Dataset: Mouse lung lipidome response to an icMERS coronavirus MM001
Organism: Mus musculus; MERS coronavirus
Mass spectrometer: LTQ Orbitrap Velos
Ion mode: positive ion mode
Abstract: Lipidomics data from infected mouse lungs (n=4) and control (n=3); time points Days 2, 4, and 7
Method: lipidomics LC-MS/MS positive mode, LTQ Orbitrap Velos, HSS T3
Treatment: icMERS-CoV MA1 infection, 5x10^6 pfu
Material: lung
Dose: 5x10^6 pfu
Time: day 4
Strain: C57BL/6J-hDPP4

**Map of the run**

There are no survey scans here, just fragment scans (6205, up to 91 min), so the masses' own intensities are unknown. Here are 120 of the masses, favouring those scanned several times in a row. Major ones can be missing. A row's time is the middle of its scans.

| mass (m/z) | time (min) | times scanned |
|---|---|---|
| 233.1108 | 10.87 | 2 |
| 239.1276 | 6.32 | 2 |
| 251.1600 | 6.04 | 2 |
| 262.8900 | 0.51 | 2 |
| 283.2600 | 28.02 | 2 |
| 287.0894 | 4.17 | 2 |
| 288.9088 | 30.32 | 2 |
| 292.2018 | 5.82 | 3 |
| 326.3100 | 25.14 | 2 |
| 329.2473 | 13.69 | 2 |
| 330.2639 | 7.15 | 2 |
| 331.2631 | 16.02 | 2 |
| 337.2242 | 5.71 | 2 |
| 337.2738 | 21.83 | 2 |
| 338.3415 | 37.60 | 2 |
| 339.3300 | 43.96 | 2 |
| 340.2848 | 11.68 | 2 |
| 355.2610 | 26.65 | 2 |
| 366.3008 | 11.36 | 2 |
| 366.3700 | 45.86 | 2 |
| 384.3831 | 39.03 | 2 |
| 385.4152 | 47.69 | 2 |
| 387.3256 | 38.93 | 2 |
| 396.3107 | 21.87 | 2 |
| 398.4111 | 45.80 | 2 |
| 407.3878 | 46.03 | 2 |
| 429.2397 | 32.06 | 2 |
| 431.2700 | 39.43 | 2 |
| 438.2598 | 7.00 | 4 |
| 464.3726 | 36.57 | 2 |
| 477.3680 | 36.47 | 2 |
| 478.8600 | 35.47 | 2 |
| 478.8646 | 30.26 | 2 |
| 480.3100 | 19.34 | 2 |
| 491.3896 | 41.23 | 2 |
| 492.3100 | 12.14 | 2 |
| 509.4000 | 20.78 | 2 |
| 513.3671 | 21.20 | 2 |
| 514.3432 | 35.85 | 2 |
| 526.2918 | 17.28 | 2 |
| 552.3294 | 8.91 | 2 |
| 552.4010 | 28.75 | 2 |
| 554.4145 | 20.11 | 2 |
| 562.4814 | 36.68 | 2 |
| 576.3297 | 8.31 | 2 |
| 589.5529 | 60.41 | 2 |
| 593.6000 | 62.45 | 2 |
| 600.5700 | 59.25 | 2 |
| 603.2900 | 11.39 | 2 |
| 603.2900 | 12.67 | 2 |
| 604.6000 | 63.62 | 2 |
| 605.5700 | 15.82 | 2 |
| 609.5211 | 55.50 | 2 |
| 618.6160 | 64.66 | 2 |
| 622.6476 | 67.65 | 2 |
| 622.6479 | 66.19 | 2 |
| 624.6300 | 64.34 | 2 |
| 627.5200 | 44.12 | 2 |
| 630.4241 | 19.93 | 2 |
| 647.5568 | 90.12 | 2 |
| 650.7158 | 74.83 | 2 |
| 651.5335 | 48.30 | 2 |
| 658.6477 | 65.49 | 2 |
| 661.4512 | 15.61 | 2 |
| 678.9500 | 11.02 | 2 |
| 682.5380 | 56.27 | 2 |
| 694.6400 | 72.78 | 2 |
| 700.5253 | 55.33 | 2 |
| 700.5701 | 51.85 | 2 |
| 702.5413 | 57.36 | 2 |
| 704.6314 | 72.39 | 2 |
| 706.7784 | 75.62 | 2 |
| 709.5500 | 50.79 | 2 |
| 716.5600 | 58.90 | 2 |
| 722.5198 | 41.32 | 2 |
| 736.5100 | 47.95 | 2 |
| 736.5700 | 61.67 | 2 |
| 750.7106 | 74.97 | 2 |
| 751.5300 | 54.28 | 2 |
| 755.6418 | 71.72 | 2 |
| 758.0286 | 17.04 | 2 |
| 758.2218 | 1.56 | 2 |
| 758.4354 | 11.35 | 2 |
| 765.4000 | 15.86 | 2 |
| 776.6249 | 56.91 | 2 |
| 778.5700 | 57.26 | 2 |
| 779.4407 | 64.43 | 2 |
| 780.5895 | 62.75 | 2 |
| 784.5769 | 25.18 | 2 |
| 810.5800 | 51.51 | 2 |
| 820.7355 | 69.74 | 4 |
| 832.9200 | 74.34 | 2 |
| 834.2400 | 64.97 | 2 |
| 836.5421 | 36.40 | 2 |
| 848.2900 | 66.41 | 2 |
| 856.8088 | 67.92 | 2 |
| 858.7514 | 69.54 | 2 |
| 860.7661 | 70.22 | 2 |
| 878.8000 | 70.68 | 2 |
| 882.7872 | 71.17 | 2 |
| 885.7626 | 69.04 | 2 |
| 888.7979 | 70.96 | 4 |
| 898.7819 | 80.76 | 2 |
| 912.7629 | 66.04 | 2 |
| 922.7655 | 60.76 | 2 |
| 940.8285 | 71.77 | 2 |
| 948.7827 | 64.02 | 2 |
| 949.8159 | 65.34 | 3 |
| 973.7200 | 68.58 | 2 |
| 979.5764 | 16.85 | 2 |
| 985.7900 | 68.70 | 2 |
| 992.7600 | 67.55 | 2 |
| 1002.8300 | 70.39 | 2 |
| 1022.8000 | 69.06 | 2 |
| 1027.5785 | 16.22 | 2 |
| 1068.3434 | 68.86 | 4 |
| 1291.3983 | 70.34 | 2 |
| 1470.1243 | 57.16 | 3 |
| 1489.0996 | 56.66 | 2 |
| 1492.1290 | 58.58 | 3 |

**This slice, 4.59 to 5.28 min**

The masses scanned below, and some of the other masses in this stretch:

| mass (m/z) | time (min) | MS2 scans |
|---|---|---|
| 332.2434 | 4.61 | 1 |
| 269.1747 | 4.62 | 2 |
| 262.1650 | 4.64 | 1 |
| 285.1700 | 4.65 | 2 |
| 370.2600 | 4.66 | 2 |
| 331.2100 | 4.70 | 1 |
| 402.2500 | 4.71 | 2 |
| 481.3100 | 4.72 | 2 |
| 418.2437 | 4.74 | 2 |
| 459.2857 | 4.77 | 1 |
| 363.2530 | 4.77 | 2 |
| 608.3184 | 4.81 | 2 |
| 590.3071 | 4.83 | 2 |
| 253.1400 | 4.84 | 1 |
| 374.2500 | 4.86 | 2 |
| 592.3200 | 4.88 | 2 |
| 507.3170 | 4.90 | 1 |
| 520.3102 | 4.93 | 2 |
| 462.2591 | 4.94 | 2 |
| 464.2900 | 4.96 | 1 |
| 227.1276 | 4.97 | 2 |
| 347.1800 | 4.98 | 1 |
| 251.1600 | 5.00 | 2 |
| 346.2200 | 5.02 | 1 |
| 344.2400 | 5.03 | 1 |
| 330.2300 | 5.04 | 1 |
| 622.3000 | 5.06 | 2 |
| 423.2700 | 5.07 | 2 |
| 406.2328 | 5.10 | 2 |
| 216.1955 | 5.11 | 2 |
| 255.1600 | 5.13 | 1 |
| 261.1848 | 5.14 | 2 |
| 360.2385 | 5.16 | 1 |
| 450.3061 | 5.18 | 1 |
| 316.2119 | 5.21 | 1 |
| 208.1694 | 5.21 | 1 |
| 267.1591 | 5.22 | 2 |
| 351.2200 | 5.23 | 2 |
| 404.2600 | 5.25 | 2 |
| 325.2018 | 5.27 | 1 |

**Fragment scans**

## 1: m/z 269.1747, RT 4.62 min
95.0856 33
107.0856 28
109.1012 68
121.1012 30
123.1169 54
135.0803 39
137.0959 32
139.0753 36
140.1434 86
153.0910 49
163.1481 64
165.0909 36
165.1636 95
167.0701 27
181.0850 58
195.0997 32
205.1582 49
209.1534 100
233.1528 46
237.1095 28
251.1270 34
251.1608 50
The ion is C15H25O4+. (p = 0.99).
Assigned peaks:
  95.0856 = C7H11+
  107.0856 = C8H11+
  109.1012 = C8H13+
  121.1012 = C9H13+
  123.1169 = C9H15+
  135.0803 = C9H11O+
  137.0959 = C9H13O+
  139.0753 = C8H11O2+
  153.0910 = C9H13O2+
  163.1481 = C12H19+
  165.0909 = C10H13O2+
  165.1636 = C12H21+
  167.0701 = C9H11O3+
  181.0850 = C10H13O3+ loss of C5H12O
  205.1582 = C14H21O+ loss of CH2O2 + H2O
  209.1534 = C13H21O2+ loss of C2H4O2
  233.1528 = C15H21O2+ loss of 2 H2O

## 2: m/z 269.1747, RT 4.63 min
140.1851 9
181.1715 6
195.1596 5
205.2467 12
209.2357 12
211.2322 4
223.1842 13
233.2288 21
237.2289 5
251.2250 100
The ion is C15H25O4+. A better scan would help confirm this. Much of the strong signal is not assigned to this ion.

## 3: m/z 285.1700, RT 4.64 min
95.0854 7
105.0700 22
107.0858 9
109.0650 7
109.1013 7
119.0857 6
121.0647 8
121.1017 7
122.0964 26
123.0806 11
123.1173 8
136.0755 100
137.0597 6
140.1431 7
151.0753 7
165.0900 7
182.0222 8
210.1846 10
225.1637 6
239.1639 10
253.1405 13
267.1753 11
Precursor loses CH2O2 to 239.1639. Low-mass fragments fit 140.1431 C9H18N+, 123.1173 C9H15+, 122.0964 C8H12N+, 121.1017 C9H13+, 119.0857 C9H11+, 109.1013 C8H13+, 107.0858 C8H11+, 105.0700 C8H9+, 95.0854 C7H11+.

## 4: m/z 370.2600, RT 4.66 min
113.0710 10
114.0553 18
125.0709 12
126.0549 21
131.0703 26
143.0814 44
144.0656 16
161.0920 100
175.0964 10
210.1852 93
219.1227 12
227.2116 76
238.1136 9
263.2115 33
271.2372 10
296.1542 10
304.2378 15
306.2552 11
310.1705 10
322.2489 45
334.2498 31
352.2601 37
Low-mass fragments fit 144.0656 C6H10NO3+, 114.0553 C5H8NO2+, 113.0710 C5H9N2O+.

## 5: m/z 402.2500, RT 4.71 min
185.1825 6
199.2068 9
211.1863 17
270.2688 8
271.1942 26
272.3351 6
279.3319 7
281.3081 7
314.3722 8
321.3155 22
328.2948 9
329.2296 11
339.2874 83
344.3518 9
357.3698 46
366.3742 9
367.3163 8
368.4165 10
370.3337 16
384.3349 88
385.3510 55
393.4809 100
Unassigned.

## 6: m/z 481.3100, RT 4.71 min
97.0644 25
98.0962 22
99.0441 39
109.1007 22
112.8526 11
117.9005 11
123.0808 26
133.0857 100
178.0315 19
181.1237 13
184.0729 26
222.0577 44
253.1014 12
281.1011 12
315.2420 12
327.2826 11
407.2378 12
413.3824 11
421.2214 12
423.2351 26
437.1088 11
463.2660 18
Low-mass fragments fit 109.1007 C8H13+, 98.0962 C6H12N+.

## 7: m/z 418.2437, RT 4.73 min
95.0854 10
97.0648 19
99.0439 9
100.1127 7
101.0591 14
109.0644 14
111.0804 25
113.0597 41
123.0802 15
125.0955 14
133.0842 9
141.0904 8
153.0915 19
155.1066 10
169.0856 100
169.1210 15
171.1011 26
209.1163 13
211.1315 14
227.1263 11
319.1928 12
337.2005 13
Low-mass fragments fit 100.1127 C6H14N+, 95.0854 C7H11+. Formula candidates: C20H36NO8+ 0.48.

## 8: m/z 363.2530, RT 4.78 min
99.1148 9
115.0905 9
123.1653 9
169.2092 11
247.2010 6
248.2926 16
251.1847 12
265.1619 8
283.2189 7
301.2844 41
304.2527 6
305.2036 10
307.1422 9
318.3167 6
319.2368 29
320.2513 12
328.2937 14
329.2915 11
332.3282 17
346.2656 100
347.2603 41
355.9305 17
Ion formula probably C22H35O4+. Much of the strong signal is not assigned to this ion.

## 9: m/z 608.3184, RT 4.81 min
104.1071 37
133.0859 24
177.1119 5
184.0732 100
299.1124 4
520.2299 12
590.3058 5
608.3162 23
Formula candidates: C28H51NO11P+ 0.57; C33H47NNaO8+ 0.25. Top candidate: [M+H]+ of C28H50NO11P. Assuming C28H51NO11P+: fragment formulas: 590.3058 C28H49NO10P+, 520.2299 C23H39NO10P+, 299.1124 C14H19O7+, 184.0732 C5H15NO4P+, 177.1119 C8H17O4+, 133.0859 C6H13O3+, 104.1071 C5H14NO+.

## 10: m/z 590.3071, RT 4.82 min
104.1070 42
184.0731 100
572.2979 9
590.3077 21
Ion formula probably C28H49NO10P+. (p = 0.51).
Structure candidates, most likely first:
  2-(prostaglandin G2)-glycero-3-phosphocholine, CCCCCC(C=CC1C2CC(OO2)C1CC=CCCCC(=O)OC(CO)COP(=O)([O-])OCC[N+](C)(C)C)OO as [M+H-H2O]+: 0.07
  CCC=CCC(O)C=CC1C2CC(OO2)C1CC=CCCCC(=O)OC(CO)COP(=O)([O-])OCC[N+](C)(C)C as [M+H]+ (in silico): 0.04
  none of these: 0.89
Assigned peaks:
  104.1070 = C5H14NO+
  184.0731 = C5H15NO4P+
  572.2979 = C28H47NO9P+ loss of H2O
  590.3077 = C28H49NO10P+ (precursor)

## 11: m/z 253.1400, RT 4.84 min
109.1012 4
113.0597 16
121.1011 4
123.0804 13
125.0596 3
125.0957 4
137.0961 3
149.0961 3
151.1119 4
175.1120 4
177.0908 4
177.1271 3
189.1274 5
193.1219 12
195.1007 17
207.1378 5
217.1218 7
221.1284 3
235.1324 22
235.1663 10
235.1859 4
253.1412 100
Ion formula probably C12H22NaO4+. The call may need more than this one scan. (p = 0.61).
Structure candidates for C12H22O4 [M+Na]+, most likely first:
  Dodecanedioic acid, O=C(O)CCCCCCCCCCC(=O)O: 0.12
  none of these: 0.88
Assigned peaks:
  109.1012 = C8H13+
  113.0597 = C6H9O2+
  121.1011 = C9H13+
  123.0804 = C8H11O+
  125.0596 = C7H9O2+
  125.0957 = C8H13O+
  137.0961 = C9H13O+
  149.0961 = C10H13O+
  151.1119 = C10H15O+
  175.1120 = C12H15O+
  177.1271 = C12H17O+
  193.1219 = C12H17O2+
  253.1412 = C12H22NaO4+ (precursor)

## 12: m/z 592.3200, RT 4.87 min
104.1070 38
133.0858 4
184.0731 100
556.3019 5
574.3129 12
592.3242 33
Precursor loses H2O to 574.3129. Low-mass fragments fit 104.1070 C5H14NO+. Often a marker: 104.1070 (choline); isomers are possible. Formula candidates: C28H51NO10P+ 0.49; C30H46N3O9+ 0.17.

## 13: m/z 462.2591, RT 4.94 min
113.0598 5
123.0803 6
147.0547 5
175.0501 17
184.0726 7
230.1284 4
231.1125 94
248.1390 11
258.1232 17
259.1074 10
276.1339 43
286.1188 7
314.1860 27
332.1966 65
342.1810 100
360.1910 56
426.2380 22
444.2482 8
Ion C24H36N3O6+, likely [M+H]+ of C24H35N3O6; structure open. (p = 0.70).
Structure candidates for C24H35N3O6 [M+H]+, most likely first:
  O=C(NN=CCC1C(O)CC(OC2CCCCO2)C1COC1CCCCO1)c1ccncc1: 0.21
  Strophanthidin semicarbazide, CC12CCC3C(CCC4(O)CC(O)CCC34C=NNC(N)=O)C1(O)CCC2C1=CC(=O)OC1: 0.07
  none of these: 0.72
Assigned peaks:
  113.0598 = C6H9O2+
  123.0803 = C8H11O+
  147.0547 = C8H7N2O+
  175.0501 = C9H7N2O2+
  230.1284 = C13H16N3O+
  231.1125 = C13H15N2O2+
  248.1390 = C13H18N3O2+
  258.1232 = C14H16N3O2+
  259.1074 = C14H15N2O3+
  276.1339 = C14H18N3O3+
  286.1188 = C15H16N3O3+
  314.1860 = C18H24N3O2+
  332.1966 = C18H26N3O3+
  342.1810 = C19H24N3O3+
  360.1910 = C19H26N3O4+
  426.2380 = C24H32N3O4+ loss of 2 H2O
  444.2482 = C24H34N3O5+ loss of H2O

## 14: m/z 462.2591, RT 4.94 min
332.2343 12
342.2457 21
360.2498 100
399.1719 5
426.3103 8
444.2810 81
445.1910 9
Ion formula probably C24H36N3O6+. A better scan would help confirm this.

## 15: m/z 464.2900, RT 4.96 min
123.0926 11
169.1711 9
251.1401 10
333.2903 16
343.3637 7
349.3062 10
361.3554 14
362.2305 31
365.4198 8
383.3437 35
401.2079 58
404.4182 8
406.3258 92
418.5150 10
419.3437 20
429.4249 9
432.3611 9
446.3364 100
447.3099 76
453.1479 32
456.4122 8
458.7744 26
Low-mass fragments fit 169.1711 C10H21N2+, 123.0926 C7H11N2+.

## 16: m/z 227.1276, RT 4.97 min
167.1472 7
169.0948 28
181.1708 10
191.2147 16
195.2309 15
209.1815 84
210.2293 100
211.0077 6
The ion is C12H19O4+. A better scan would help confirm this. Much of the strong signal is not assigned to this ion.

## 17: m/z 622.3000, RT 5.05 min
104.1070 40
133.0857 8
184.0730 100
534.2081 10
Low-mass fragments fit 104.1070 C5H14NO+. Often a marker: 104.1070 (choline); isomers are possible. Formula candidates: C35H44NO9+ 0.24; C33H45NNaO9+ 0.10.

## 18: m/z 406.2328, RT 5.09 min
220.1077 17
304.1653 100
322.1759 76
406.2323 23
Formula candidates: C21H32N3O5+ 0.58. Top candidate: [M+H]+ of C21H31N3O5. Assuming C21H32N3O5+: fragments: 322.1759 C16H24N3O4+, 304.1653 C16H22N3O3+, 220.1077 C11H14N3O2+.

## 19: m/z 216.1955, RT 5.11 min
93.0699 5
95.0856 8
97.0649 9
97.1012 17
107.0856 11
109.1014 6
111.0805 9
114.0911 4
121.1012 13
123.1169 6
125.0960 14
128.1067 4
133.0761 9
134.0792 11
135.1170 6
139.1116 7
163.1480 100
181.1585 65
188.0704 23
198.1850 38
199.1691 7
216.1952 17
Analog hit: 3-hydroxylauric acid | CCCCCCCCCC(O)CC(=O)O | [M+H]+ | delta -0.9840 | +HN -O. Ion C12H26NO2+, neutral C12H25NO2. Reads as O replaced by NH (such as acid to amide). The link is tentative.
Assigned peaks:
  93.0699 = C7H9+
  95.0856 = C7H11+
  97.0649 = C6H9O+
  97.1012 = C7H13+
  107.0856 = C8H11+
  109.1014 = C8H13+
  111.0805 = C7H11O+
  114.0911 = C6H12NO+
  121.1012 = C9H13+
  123.1169 = C9H15+
  128.1067 = C7H14NO+ loss of C5H12O
  135.1170 = C10H15+
  139.1116 = C9H15O+
  163.1480 = C12H19+ loss of 2 H2O + NH3
  181.1585 = C12H21O+ loss of H2O + NH3
  198.1850 = C12H24NO+ loss of H2O
  199.1691 = C12H23O2+ loss of NH3
  216.1952 = C12H26NO2+ (precursor)

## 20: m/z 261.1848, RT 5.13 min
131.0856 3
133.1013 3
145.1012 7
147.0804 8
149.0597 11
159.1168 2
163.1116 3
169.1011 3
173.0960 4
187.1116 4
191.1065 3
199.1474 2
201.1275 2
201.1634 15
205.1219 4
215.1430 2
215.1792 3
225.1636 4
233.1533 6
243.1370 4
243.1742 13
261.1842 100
The ion is C17H25O2+. (p = 0.99).
Assigned peaks:
  131.0856 = C10H11+
  133.1013 = C10H13+
  145.1012 = C11H13+
  147.0804 = C10H11O+
  149.0597 = C9H9O2+
  159.1168 = C12H15+
  163.1116 = C11H15O+ loss of C6H10O
  173.0960 = C12H13O+ loss of C5H12O
  187.1116 = C13H15O+ loss of C4H10O
  191.1065 = C12H15O2+ loss of C5H10
  199.1474 = C15H19+ loss of C2H6O2
  201.1275 = C14H17O+ loss of C3H8O
  201.1634 = C15H21+ loss of C2H4O2
  205.1219 = C13H17O2+ loss of C4H8
  215.1430 = C15H19O+ loss of C2H6O
  215.1792 = C16H23+ loss of CH2O2
  225.1636 = C17H21+ loss of 2 H2O
  233.1533 = C15H21O2+ loss of C2H4
  243.1742 = C17H23O+ loss of H2O
  261.1842 = C17H25O2+ (precursor)

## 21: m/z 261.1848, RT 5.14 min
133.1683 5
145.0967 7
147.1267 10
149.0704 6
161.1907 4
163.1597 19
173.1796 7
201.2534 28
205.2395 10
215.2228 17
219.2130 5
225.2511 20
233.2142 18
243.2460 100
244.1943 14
The ion is C17H25O2+. A better scan would help confirm this. Much of the strong signal is not assigned to this ion.

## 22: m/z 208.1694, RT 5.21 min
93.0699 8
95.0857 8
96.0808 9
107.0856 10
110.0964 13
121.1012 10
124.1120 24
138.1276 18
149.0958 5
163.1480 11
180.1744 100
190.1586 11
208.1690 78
Ion formula probably C13H22NO+. A better scan would help confirm this. (p = 0.85).
Assigned peaks:
  93.0699 = C7H9+
  95.0857 = C7H11+
  96.0808 = C6H10N+
  107.0856 = C8H11+
  110.0964 = C7H12N+ loss of C6H10O
  121.1012 = C9H13+ loss of C4H9NO
  124.1120 = C8H14N+ loss of C5H8O
  138.1276 = C9H16N+ loss of C4H6O
  149.0958 = C10H13O+ loss of C3H9N
  163.1480 = C12H19+ loss of CH3NO
  180.1744 = C12H22N+ loss of CO
  190.1586 = C13H20N+ loss of H2O
  208.1690 = C13H22NO+ (precursor)

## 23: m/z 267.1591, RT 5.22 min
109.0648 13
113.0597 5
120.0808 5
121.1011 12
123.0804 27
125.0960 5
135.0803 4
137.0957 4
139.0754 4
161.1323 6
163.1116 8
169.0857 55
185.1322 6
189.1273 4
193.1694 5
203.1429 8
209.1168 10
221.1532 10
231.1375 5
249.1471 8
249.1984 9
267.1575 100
The ion is C15H23O4+. (p = 1.00).
Assigned peaks:
  109.0648 = C7H9O+
  113.0597 = C6H9O2+
  121.1011 = C9H13+
  123.0804 = C8H11O+
  125.0960 = C8H13O+
  135.0803 = C9H11O+
  137.0957 = C9H13O+
  139.0754 = C8H11O2+
  161.1323 = C12H17+
  163.1116 = C11H15O+
  169.0857 = C9H13O3+ loss of C6H10O
  185.1322 = C14H17+
  189.1273 = C13H17O+ loss of C2H6O3
  203.1429 = C14H19O+ loss of CH2O2 + H2O
  209.1168 = C12H17O3+ loss of C3H6O
  221.1532 = C14H21O2+ loss of CH2O2
  231.1375 = C15H19O2+ loss of 2 H2O
  249.1471 = C15H21O3+ loss of H2O
  267.1575 = C15H23O4+ (precursor)

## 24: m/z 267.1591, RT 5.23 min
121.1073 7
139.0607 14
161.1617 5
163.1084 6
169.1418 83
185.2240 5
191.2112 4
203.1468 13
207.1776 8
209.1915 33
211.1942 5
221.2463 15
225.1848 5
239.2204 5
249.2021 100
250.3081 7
The ion is C15H23O4+. A better scan would help confirm this. Much of the strong signal is not assigned to this ion.

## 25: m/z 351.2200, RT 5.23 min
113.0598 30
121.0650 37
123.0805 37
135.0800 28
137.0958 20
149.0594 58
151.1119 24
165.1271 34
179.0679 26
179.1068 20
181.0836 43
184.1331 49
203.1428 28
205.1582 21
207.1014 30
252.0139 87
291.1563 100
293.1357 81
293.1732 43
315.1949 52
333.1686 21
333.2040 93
No confident match or formula.

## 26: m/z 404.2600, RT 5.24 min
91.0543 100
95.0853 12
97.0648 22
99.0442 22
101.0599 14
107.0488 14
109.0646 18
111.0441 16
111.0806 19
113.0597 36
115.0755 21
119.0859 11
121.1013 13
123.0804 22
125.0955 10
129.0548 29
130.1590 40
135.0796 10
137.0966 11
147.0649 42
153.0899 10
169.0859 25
Low-mass fragments fit 137.0966 C9H13O+, 130.1590 C8H20N+, 121.1013 C9H13+, 119.0859 C9H11+, 95.0853 C7H11+, 91.0543 C7H7+. Often a marker: 91.0543 (benzyl or tropylium); isomers are possible.

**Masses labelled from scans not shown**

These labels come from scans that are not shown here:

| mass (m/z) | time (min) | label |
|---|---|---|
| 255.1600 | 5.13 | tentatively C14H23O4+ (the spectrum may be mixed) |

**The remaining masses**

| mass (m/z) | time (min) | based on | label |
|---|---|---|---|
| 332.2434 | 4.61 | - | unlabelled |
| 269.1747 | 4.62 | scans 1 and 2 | C15H25O4+ |
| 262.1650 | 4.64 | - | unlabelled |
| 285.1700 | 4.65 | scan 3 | unlabelled |
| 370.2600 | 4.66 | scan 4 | unlabelled |
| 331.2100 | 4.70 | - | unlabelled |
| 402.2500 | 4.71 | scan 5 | unlabelled |
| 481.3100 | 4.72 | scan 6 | unlabelled |
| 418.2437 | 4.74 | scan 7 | unlabelled |
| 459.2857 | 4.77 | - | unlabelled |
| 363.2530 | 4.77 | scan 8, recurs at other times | tentatively C22H35O4+ (the spectrum may be mixed) (perhaps background, or a peak's tail) |
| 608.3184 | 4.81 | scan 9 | unlabelled |
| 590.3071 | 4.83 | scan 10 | tentatively C28H49NO10P+ |
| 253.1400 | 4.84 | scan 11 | tentatively C12H22NaO4+ |
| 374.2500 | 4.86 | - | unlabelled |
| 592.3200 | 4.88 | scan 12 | unlabelled |
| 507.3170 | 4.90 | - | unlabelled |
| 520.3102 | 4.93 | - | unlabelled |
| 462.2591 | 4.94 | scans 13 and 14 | probably C24H35N3O6 [M+H]+ |
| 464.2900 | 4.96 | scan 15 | unlabelled |
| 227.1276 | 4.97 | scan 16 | probably C12H19O4+ (the spectrum may be mixed) |
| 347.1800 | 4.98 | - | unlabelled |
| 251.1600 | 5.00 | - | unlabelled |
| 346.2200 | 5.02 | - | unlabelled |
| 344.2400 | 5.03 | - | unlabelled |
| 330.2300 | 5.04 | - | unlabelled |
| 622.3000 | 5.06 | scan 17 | unlabelled |
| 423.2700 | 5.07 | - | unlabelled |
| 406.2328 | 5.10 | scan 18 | unlabelled |
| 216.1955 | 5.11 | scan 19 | probably C12H25NO2 [M+H]+ |
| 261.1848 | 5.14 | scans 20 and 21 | C17H25O2+ |
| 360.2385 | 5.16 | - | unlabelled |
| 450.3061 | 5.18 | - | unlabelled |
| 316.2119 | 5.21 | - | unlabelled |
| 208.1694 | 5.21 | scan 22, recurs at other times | tentatively C13H22NO+ (perhaps background, or a peak's tail) |
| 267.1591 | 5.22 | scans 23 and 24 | C15H23O4+ |
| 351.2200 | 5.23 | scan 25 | unlabelled |
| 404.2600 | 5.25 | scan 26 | unlabelled |
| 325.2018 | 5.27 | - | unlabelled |